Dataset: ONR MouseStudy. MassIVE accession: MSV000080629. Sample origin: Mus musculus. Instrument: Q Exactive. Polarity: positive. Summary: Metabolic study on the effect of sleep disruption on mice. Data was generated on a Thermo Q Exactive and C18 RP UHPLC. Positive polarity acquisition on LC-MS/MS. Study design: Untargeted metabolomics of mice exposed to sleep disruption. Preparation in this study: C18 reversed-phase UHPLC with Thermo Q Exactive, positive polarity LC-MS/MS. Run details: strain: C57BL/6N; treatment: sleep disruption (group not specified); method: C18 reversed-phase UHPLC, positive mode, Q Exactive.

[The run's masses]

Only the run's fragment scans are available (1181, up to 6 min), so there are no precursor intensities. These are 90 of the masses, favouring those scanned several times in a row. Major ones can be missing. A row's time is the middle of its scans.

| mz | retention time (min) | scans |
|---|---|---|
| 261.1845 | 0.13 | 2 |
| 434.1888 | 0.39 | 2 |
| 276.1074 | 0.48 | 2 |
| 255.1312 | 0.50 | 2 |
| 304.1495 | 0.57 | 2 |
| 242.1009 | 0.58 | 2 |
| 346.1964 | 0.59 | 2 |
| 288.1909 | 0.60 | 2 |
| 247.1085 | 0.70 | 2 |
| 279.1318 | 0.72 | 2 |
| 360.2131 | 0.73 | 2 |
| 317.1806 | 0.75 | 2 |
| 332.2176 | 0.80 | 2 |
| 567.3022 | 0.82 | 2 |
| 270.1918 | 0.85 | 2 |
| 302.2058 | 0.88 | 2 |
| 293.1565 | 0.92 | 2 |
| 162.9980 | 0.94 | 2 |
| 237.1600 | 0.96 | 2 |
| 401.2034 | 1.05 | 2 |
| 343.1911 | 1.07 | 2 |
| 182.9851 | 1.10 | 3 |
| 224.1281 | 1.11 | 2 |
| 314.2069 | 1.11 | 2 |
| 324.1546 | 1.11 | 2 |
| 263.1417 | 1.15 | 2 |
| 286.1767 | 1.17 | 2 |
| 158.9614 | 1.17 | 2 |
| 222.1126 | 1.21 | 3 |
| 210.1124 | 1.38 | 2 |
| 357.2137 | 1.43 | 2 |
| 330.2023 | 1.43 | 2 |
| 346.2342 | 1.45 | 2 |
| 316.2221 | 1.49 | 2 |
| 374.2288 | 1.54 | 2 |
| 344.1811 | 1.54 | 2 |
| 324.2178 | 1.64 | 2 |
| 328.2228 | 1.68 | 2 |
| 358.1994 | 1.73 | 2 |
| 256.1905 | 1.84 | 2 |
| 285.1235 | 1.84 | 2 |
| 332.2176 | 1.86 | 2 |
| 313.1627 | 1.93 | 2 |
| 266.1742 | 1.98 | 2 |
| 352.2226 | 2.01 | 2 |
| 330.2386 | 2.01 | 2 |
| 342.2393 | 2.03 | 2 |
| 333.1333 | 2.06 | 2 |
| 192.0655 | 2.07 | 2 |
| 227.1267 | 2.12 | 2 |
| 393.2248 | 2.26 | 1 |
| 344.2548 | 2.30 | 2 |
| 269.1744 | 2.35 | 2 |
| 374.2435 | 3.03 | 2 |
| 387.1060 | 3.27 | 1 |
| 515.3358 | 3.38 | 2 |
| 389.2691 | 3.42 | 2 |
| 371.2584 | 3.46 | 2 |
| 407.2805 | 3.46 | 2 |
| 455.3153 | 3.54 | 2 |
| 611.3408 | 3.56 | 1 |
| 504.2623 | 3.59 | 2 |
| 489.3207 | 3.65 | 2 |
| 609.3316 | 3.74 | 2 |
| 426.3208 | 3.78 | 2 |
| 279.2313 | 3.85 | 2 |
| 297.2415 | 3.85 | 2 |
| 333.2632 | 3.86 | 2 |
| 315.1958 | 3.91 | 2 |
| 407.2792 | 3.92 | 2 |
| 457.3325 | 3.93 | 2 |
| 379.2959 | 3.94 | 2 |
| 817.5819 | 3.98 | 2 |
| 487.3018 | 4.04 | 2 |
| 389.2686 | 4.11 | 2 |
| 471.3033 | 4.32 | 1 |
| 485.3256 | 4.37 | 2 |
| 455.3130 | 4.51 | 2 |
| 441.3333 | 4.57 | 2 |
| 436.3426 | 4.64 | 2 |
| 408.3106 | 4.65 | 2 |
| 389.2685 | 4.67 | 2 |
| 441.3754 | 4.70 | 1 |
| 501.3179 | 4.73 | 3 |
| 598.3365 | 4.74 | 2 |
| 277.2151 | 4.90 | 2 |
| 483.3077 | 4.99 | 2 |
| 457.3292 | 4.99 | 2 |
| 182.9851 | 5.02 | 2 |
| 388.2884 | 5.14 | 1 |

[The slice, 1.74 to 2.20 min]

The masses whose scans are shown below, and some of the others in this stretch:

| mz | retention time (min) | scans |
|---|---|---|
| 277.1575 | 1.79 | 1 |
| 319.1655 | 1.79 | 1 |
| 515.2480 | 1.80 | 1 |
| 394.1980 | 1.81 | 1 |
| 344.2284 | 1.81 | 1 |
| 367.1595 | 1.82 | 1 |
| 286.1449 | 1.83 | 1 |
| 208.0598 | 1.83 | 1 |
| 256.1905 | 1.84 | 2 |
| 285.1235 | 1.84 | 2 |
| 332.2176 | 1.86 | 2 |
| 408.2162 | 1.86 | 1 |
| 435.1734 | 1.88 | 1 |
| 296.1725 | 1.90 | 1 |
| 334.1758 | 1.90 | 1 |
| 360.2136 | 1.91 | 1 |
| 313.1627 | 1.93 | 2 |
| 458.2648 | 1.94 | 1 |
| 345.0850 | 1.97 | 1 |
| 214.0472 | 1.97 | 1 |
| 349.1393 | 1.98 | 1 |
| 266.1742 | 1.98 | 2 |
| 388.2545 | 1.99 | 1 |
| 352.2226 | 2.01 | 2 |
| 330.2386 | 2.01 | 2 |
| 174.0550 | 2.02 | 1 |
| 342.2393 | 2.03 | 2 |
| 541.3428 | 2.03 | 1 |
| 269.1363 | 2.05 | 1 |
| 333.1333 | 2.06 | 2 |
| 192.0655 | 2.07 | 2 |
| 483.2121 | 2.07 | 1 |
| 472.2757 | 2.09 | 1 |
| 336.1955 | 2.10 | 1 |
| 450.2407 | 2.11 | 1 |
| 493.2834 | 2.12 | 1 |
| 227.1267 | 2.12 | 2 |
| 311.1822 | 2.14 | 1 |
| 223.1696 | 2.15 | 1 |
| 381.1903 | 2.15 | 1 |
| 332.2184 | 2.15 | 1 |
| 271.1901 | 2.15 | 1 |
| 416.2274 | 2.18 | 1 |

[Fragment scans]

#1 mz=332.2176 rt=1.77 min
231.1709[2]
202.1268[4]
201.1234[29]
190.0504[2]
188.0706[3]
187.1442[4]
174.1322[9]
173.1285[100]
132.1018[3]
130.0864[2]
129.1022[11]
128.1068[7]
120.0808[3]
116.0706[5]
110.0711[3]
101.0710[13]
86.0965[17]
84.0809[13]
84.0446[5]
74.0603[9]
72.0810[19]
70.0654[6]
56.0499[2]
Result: C15H30N3O5+; most likely C15H29N3O5 as [M+H]+. No structure assigned.
Candidates for C15H29N3O5 [M+H]+, with the chance of each: Thr-Val-Leu, CC(C)CC(NC(=O)C(NC(=O)C(N)C(C)O)C(C)C)C(=O)O (0.20) | Thr-Val-Ile, CCC(C)C(NC(=O)C(NC(=O)C(N)C(C)O)C(C)C)C(=O)O (0.14) | not listed (0.66)
Fragment ions: 70.0654 = C4H8N+ | 72.0810 = C4H10N+ | 74.0603 = C3H8NO+ | 84.0446 = C4H6NO+ | 84.0809 = C5H10N+ | 86.0965 = C5H12N+ | 101.0710 = C4H9N2O+ | 116.0706 = C5H10NO2+ | 128.1068 = C7H14NO+ | 129.1022 = C6H13N2O+ | 173.1285 = C8H17N2O2+ | 187.1442 = C9H19N2O2+ | 201.1234 = C9H17N2O3+

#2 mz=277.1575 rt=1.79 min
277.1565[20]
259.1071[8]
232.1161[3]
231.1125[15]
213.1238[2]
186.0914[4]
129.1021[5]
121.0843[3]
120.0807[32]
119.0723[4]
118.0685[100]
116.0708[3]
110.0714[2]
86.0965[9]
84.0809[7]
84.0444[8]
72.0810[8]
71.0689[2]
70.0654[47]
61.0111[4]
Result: C12H25N2O3S+; most likely C12H24N2O3S as [M+H]+. No structure assigned. Likely class: Carboxylic acids and derivatives.
Fragment ions: 61.0111 = C2H5S+ | 70.0654 = C4H8N+ | 72.0810 = C4H10N+ | 84.0444 = C4H6NO+ | 84.0809 = C5H10N+ | 86.0965 = C5H12N+ | 118.0685 = C5H12NS+ | 120.0807 = C8H10N+ | 129.1021 = C6H13N2O+ | 277.1565 = C12H25N2O3S+ precursor

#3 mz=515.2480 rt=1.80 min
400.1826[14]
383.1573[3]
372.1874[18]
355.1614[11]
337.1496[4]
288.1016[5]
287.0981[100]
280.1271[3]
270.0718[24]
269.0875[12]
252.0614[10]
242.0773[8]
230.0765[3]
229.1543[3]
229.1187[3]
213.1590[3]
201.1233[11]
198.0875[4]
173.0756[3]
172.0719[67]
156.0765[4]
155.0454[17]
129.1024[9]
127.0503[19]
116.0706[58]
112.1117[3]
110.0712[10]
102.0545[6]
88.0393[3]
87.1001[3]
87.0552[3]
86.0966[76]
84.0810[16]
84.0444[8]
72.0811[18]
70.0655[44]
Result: C21H35N6O9+; most likely C21H34N6O9 as [M+H]+. No structure assigned. Likely class: Polypeptides.
Fragment ions: 70.0655 = C4H8N+ | 72.0811 = C4H10N+ | 84.0444 = C4H6NO+ | 84.0810 = C5H10N+ | 86.0966 = C5H12N+ | 102.0545 = C4H8NO2+ | 110.0712 = C5H8N3+ | 116.0706 = C5H10NO2+ | 127.0503 = C5H7N2O2+ | 129.1024 = C6H13N2O+ | 155.0454 = C6H7N2O3+ | 156.0765 = C6H10N3O2+ | 172.0719 = C6H10N3O3+ | 201.1233 = C9H17N2O3+ | 242.0773 = C9H12N3O5+ | 252.0614 = C10H10N3O5+ | 270.0718 = C10H12N3O6+ | 287.0981 = C10H15N4O6+ | 355.1614 = C15H23N4O6+ | 372.1874 = C15H26N5O6+ | 400.1826 = C16H26N5O7+

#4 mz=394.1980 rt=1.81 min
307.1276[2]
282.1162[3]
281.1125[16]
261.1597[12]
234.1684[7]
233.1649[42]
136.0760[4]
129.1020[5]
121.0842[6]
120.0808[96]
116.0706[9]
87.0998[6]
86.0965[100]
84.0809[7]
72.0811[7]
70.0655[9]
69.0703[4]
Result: Tentatively Ile-Phe-Asp, CCC(C)C(N)C(=O)NC(Cc1ccccc1)C(=O)NC(CC(=O)O)C(=O)O or a related isomer (C19H27N3O6, [M+H]+). Likely class: Carboxylic acids and derivatives.
Fragment ions: 70.0655 = C4H8N+ | 72.0811 = C4H10N+ | 84.0809 = C5H10N+ | 86.0965 = C5H12N+ | 116.0706 = C5H10NO2+ | 120.0808 = C8H10N+ | 129.1020 = C6H13N2O+ | 136.0760 = C8H10NO+ | 233.1649 = C14H21N2O+ | 261.1597 = C15H21N2O2+ | 281.1125 = C13H17N2O5+

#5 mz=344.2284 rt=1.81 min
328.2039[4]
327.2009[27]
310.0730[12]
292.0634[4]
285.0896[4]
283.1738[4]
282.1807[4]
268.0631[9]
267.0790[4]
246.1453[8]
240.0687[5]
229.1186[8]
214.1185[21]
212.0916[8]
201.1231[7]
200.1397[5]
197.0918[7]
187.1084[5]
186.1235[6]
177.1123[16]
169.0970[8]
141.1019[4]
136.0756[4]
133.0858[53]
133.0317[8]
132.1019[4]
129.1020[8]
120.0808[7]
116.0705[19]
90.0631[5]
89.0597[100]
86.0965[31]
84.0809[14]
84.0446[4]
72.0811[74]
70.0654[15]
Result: Ion formula C14H34NO8+; adduct and structure open. Likely class: Organooxygen compounds.
Fragment ions: 89.0597 = C4H9O2+ | 133.0858 = C6H13O3+ | 177.1123 = C8H17O4+ | 283.1738 = C12H27O7+ | 327.2009 = C14H31O8+

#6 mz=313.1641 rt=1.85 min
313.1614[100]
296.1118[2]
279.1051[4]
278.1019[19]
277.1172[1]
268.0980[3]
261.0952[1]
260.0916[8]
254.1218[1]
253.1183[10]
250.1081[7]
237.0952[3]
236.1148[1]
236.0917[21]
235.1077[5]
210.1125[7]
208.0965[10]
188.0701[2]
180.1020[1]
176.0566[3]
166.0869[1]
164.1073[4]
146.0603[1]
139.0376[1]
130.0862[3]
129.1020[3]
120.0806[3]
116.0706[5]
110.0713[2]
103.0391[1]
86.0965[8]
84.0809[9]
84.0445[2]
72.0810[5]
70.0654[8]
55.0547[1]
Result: By mass alone: 164.1073 C10H14NO+, 120.0806 C8H10N+, 116.0706 C5H10NO2+, 86.0965 C5H12N+, 84.0809 C5H10N+, 84.0445 C4H6NO+, 72.0810 C4H10N+, 70.0654 C4H8N+. Possible markers: 86.0965 (leucine or isoleucine immonium), 84.0809 (lysine or pipecolate immonium), 70.0654 (proline immonium).

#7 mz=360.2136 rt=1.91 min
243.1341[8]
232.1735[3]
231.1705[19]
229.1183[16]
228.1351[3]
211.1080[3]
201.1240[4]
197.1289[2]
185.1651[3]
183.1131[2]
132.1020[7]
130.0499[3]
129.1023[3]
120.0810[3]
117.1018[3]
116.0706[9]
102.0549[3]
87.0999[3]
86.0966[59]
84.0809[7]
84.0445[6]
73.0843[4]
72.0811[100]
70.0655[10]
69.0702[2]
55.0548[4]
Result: C16H30N3O6+; most likely C16H29N3O6 as [M+H]+. No structure assigned. Likely class: Carboxylic acids and derivatives.
Fragment ions: 70.0655 = C4H8N+ | 72.0811 = C4H10N+ | 84.0445 = C4H6NO+ | 84.0809 = C5H10N+ | 86.0966 = C5H12N+ | 116.0706 = C5H10NO2+ | 132.1020 = C6H14NO2+ | 229.1183 = C10H17N2O4+ | 231.1705 = C11H23N2O3+ | 243.1341 = C11H19N2O4+

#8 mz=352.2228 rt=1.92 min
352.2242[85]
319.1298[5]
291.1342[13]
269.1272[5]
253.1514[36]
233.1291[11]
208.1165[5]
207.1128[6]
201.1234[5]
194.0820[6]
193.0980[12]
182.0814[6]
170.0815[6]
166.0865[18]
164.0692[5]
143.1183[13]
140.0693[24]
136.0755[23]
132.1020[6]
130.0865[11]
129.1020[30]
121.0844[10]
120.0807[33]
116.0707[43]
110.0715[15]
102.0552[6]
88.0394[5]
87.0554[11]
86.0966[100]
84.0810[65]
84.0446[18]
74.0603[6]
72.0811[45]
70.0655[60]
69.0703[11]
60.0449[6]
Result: By mass alone: 170.0815 C8H12NO3+, 143.1183 C7H15N2O+, 130.0865 C6H12NO2+, 120.0807 C8H10N+, 116.0707 C5H10NO2+, 102.0552 C4H8NO2+, 88.0394 C3H6NO2+, 87.0554 C3H7N2O+, 86.0966 C5H12N+, 84.0810 C5H10N+, 84.0446 C4H6NO+, 74.0603 C3H8NO+, 72.0811 C4H10N+, 70.0655 C4H8N+, 69.0703 C5H9+, 60.0449 C2H6NO+. Possible markers: 120.0807 (phenylalanine immonium), 86.0966 (leucine or isoleucine immonium), 84.0810 (lysine or pipecolate immonium). Tentative formulas, best first: C18H30N3O4+ 0.40.

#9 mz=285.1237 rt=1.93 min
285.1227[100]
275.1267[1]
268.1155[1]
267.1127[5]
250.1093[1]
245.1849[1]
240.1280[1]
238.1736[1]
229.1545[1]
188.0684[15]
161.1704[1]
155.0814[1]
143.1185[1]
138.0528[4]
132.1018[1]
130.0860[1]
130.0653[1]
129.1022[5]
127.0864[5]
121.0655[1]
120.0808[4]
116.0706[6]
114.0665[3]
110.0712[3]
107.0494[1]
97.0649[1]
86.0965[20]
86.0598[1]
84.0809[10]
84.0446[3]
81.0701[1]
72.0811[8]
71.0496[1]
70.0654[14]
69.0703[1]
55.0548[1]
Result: Ion formula C16H17N2O3+; adduct and structure open. This scan alone may not settle the call.
Fragment ions: 55.0548 = C4H7+ | 69.0703 = C5H9+ | 70.0654 = C4H8N+ | 71.0496 = C4H7O+ | 72.0811 = C4H10N+ | 81.0701 = C6H9+ | 84.0446 = C4H6NO+ | 84.0809 = C5H10N+ | 107.0494 = C7H7O+ | 116.0706 = C5H10NO2+ | 120.0808 = C8H10N+ | 121.0655 = C8H9O+ | 127.0864 = C6H11N2O+ | 130.0860 = C6H12NO2+ | 155.0814 = C7H11N2O2+ | 267.1127 = C16H15N2O2+ | 285.1227 = C16H17N2O3+ precursor

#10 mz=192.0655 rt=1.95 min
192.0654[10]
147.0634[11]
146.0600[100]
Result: [M+H]+ of C10H9NO3; best candidate, uncertain: 5-hydroxyindole-3-acetic acid, O=C(O)Cc1c[nH]c2ccc(O)cc12.
Candidates for C10H9NO3 [M+H]+, with the chance of each: 5-hydroxyindole-3-acetic acid, O=C(O)Cc1c[nH]c2ccc(O)cc12 (0.52) | (2-oxo-2,3-dihydro-1H-indol-3-yl)acetic acid, O=C(O)CC1C(O)=Nc2ccccc21 (0.04) | not listed (0.44)
Fragment ions: 146.0600 = C9H8NO+ | 192.0654 = C10H10NO3+ precursor

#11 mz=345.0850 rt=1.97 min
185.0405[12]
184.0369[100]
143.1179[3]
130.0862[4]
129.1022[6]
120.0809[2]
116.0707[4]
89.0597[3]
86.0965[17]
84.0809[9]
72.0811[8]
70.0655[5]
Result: By mass alone: 86.0965 C5H12N+, 84.0809 C5H10N+, 72.0811 C4H10N+, 70.0655 C4H8N+. Possible markers: 86.0965 (leucine or isoleucine immonium). Tentative formulas, best first: C13H18N2O7P+ 0.25.

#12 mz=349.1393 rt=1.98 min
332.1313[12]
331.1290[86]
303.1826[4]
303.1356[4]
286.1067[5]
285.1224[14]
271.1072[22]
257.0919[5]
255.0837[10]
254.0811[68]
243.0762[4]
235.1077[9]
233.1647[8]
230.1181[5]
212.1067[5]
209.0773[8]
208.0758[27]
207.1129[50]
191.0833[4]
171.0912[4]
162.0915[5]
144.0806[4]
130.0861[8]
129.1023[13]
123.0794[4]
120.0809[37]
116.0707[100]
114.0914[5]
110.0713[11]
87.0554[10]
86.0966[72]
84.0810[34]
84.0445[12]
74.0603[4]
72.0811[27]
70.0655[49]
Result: Ion C17H21N2O6+; neutral C17H20N2O6, RDBE 9; structure open.
Fragment ions: 70.0655 = C4H8N+ | 72.0811 = C4H10N+ | 84.0445 = C4H6NO+ | 84.0810 = C5H10N+ | 86.0966 = C5H12N+ | 87.0554 = C3H7N2O+ | 114.0914 = C6H12NO+ | 116.0707 = C5H10NO2+ | 120.0809 = C8H10N+ | 129.1023 = C6H13N2O+ | 130.0861 = C6H12NO2+ | 162.0915 = C10H12NO+ | 207.1129 = C11H15N2O2+ | 208.0758 = C14H10NO+ | 212.1067 = C14H14NO+ | 230.1181 = C14H16NO2+ | 233.1647 = C14H21N2O+ | 235.1077 = C12H15N2O3+ | 254.0811 = C15H12NO3+ | 257.0919 = C14H13N2O3+ | 271.1072 = C15H15N2O3+ | 285.1224 = C16H17N2O3+ | 286.1067 = C16H16NO4+ | 303.1356 = C16H19N2O4+ | 331.1290 = C17H19N2O5+

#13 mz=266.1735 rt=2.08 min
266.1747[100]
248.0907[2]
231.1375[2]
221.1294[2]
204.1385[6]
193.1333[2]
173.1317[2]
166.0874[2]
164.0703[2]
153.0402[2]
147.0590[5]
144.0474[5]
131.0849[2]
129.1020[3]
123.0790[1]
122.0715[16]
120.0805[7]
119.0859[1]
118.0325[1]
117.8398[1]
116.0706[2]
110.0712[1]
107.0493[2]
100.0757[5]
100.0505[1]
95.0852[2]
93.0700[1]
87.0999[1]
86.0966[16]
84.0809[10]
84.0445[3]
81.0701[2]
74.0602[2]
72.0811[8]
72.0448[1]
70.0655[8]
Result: C15H24NO3+; most likely C15H23NO3 as [M+H]+. No structure assigned. This scan alone may not settle the call.
Fragment ions: 70.0655 = C4H8N+ | 72.0448 = C3H6NO+ | 72.0811 = C4H10N+ | 74.0602 = C3H8NO+ | 81.0701 = C6H9+ | 84.0445 = C4H6NO+ | 84.0809 = C5H10N+ | 86.0966 = C5H12N+ | 93.0700 = C7H9+ | 95.0852 = C7H11+ | 100.0757 = C5H10NO+ | 107.0493 = C7H7O+ | 116.0706 = C5H10NO2+ | 119.0859 = C9H11+ | 120.0805 = C8H10N+ | 131.0849 = C10H11+ | 164.0703 = C9H10NO2+ | 173.1317 = C13H17+ | 204.1385 = C13H18NO+ | 231.1375 = C15H19O2+ | 266.1747 = C15H24NO3+ precursor

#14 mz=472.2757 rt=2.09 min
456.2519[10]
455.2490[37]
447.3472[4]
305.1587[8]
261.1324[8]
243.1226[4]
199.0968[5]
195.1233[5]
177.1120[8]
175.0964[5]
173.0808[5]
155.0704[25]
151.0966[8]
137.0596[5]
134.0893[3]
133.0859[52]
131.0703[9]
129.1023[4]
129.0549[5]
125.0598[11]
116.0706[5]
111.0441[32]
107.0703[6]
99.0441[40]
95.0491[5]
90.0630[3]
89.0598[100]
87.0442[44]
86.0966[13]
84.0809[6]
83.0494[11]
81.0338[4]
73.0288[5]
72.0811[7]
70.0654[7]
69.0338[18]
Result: C20H42NO11+; most likely C20H38O11 as [M+NH4]+. No structure assigned.
Candidates for C20H38O11 [M+NH4]+, with the chance of each: OCCOCCOCCOCCOC1COC2C(OCCOCCOCCO)COC12 (in silico) (0.12) | OCCOCCOCCOCCOC=COC=COCCOCCOCCOCCO (in silico) (0.03) | not listed (0.85)
Fragment ions: 69.0338 = C4H5O+ | 73.0288 = C3H5O2+ | 83.0494 = C5H7O+ | 87.0442 = C4H7O2+ | 89.0598 = C4H9O2+ | 95.0491 = C6H7O+ | 99.0441 = C5H7O2+ | 107.0703 = C4H11O3+ | 111.0441 = C6H7O2+ | 125.0598 = C7H9O2+ | 129.0549 = C6H9O3+ | 131.0703 = C6H11O3+ | 133.0859 = C6H13O3+ | 137.0596 = C8H9O2+ | 151.0966 = C6H15O4+ | 155.0704 = C8H11O3+ | 173.0808 = C8H13O4+ | 175.0964 = C8H15O4+ | 177.1120 = C8H17O4+ | 195.1233 = C8H19O5+ | 199.0968 = C10H15O4+ | 243.1226 = C12H19O5+ | 455.2490 = C20H39O11+

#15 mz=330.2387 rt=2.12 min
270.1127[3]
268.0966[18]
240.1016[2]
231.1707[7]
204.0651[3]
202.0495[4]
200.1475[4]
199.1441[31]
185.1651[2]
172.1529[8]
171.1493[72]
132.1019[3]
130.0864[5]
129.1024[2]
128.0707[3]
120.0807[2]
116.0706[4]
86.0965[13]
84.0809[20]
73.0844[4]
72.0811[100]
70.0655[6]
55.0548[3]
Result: C16H32N3O4+; most likely C16H31N3O4 as [M+H]+. No structure assigned.
Candidates for C16H31N3O4 [M+H]+, with the chance of each: Val-Val-Leu, CC(C)CC(NC(=O)C(NC(=O)C(N)C(C)C)C(C)C)C(=O)O (0.29) | Val-Val-Ile, CCC(C)C(NC(=O)C(NC(=O)C(N)C(C)C)C(C)C)C(=O)O (0.18) | not listed (0.53)
Fragment ions: 70.0655 = C4H8N+ | 72.0811 = C4H10N+ | 84.0809 = C5H10N+ | 86.0965 = C5H12N+ | 116.0706 = C5H10NO2+ | 130.0864 = C6H12NO2+ | 171.1493 = C9H19N2O+ | 199.1441 = C10H19N2O2+ | 231.1707 = C11H23N2O3+

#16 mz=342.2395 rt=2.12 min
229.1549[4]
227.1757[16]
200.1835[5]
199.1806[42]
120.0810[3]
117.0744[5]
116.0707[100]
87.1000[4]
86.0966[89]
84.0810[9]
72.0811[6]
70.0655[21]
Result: Tentatively Ile-Ile-Pro, CCC(C)C(N)C(=O)NC(C(=O)N1CCCC1C(=O)O)C(C)CC or a related isomer (C17H31N3O4, [M+H]+). Likely class: Carboxylic acids and derivatives.
Candidates for C17H31N3O4 [M+H]+, with the chance of each: Ile-Ile-Pro, CCC(C)C(N)C(=O)NC(C(=O)N1CCCC1C(=O)O)C(C)CC (0.25) | Ile-Leu-Pro, CCC(C)C(N)C(=O)NC(CC(C)C)C(=O)N1CCCC1C(=O)O (0.08) | Leu-Ile-Pro, CCC(C)C(NC(=O)C(N)CC(C)C)C(=O)N1CCCC1C(=O)O (0.05) | Leu-Leu-Pro, CC(C)CC(N)C(=O)NC(CC(C)C)C(=O)N1CCCC1C(=O)O (0.05) | not listed (0.57)
Fragment ions: 70.0655 = C4H8N+ | 72.0811 = C4H10N+ | 84.0810 = C5H10N+ | 86.0966 = C5H12N+ | 116.0707 = C5H10NO2+ | 199.1806 = C11H23N2O+ | 227.1757 = C12H23N2O2+

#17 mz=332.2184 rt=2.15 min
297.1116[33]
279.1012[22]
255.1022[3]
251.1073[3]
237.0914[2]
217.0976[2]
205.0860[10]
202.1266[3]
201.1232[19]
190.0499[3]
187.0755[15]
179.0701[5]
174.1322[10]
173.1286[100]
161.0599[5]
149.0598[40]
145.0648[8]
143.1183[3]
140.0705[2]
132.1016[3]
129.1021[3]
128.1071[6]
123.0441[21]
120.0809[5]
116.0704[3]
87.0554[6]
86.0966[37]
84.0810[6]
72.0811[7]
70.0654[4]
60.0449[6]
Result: Tentatively Ser-Ile-Ile, CCC(C)C(NC(=O)C(NC(=O)C(N)CO)C(C)CC)C(=O)O or a related isomer (C15H29N3O5, [M+H]+). Likely class: Carboxylic acids and derivatives.
Candidates for C15H29N3O5 [M+H]+, with the chance of each: Ser-Ile-Ile, CCC(C)C(NC(=O)C(NC(=O)C(N)CO)C(C)CC)C(=O)O (0.09) | Ser-Leu-Leu, CC(C)CC(NC(=O)C(CC(C)C)NC(=O)C(N)CO)C(=O)O (0.04) | Ser-Ile-Leu, CCC(C)C(NC(=O)C(N)CO)C(=O)NC(CC(C)C)C(=O)O (0.03) | not listed (0.84)
Fragment ions: 60.0449 = C2H6NO+ | 70.0654 = C4H8N+ | 72.0811 = C4H10N+ | 84.0810 = C5H10N+ | 86.0966 = C5H12N+ | 87.0554 = C3H7N2O+ | 120.0809 = C8H10N+ | 123.0441 = C7H7O2+ | 128.1071 = C7H14NO+ | 145.0648 = C10H9O+ | 149.0598 = C9H9O2+ | 161.0599 = C10H9O2+ | 173.1286 = C8H17N2O2+ | 179.0701 = C10H11O3+ | 201.1232 = C9H17N2O3+

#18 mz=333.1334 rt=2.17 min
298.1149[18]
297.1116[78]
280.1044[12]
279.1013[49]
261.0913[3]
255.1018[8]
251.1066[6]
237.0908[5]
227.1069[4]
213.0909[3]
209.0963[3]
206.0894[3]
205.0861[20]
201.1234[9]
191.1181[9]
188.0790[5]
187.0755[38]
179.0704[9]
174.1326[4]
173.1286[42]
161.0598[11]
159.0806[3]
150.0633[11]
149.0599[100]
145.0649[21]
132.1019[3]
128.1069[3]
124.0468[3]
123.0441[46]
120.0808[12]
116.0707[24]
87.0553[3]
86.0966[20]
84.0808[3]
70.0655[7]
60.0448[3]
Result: Losses from the precursor: 2 H2O to 297.1116, 3 H2O to 279.1013, C6H10O4 to 187.0755. By mass alone: 120.0808 C8H10N+, 116.0707 C5H10NO2+, 86.0966 C5H12N+, 70.0655 C4H8N+. Possible markers: 86.0966 (leucine or isoleucine immonium).

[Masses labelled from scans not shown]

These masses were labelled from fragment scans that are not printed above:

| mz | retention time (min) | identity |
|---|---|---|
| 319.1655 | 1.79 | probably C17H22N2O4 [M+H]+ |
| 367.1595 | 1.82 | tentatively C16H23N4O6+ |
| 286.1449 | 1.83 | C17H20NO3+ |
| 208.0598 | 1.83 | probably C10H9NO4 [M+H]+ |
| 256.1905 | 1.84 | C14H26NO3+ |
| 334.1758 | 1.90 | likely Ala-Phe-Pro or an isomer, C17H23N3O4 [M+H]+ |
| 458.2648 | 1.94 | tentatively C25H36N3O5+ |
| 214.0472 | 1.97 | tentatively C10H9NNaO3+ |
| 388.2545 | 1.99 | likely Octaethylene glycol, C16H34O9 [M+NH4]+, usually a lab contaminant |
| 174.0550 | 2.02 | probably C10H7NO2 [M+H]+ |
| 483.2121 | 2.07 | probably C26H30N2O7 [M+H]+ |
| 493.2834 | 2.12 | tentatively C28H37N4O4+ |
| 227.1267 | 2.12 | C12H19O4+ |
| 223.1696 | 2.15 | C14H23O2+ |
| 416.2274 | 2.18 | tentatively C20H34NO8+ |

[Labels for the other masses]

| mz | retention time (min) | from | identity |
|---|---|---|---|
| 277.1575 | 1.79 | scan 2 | probably C12H24N2O3S [M+H]+ |
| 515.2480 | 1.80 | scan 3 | probably C21H34N6O9 [M+H]+ |
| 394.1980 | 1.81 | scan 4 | tentatively Ile-Phe-Asp or an isomer, C19H27N3O6 [M+H]+ |
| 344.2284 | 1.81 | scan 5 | C14H34NO8+ |
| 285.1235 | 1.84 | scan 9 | probably C16H17N2O3+ |
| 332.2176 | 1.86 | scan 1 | probably C15H29N3O5 [M+H]+ |
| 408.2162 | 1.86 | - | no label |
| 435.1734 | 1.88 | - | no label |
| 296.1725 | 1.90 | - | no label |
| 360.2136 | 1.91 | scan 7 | probably C16H29N3O6 [M+H]+ |
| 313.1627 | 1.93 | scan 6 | no label |
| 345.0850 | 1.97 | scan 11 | no label |
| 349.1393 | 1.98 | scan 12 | C17H21N2O6+ |
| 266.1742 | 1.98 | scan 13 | probably C15H23NO3 [M+H]+ |
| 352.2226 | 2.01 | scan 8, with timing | probably [M+Na]+ of the molecule that gives 330.2386 (C16H31N3O4) |
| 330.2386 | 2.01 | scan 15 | probably C16H31N3O4 [M+H]+ |
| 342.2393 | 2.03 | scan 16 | tentatively Ile-Ile-Pro or an isomer, C17H31N3O4 [M+H]+ |
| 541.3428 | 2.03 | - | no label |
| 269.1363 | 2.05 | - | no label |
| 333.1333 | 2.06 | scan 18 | no label |
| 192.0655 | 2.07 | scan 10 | tentatively 5-hydroxyindole-3-acetic acid, C10H9NO3 [M+H]+ |
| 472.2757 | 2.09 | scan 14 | probably C20H38O11 [M+NH4]+, in a PEG-type series, so probably a contaminant |
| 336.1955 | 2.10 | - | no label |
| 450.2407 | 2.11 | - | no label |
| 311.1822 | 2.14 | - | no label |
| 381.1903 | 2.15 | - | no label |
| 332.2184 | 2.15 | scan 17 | tentatively Ser-Ile-Ile or an isomer, C15H29N3O5 [M+H]+ |
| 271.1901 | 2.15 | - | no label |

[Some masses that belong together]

- At 2.01 min, 2 masses probably come from one molecule, C16H31N3O4: 330.2386 [M+H]+ and 352.2226 [M+Na]+.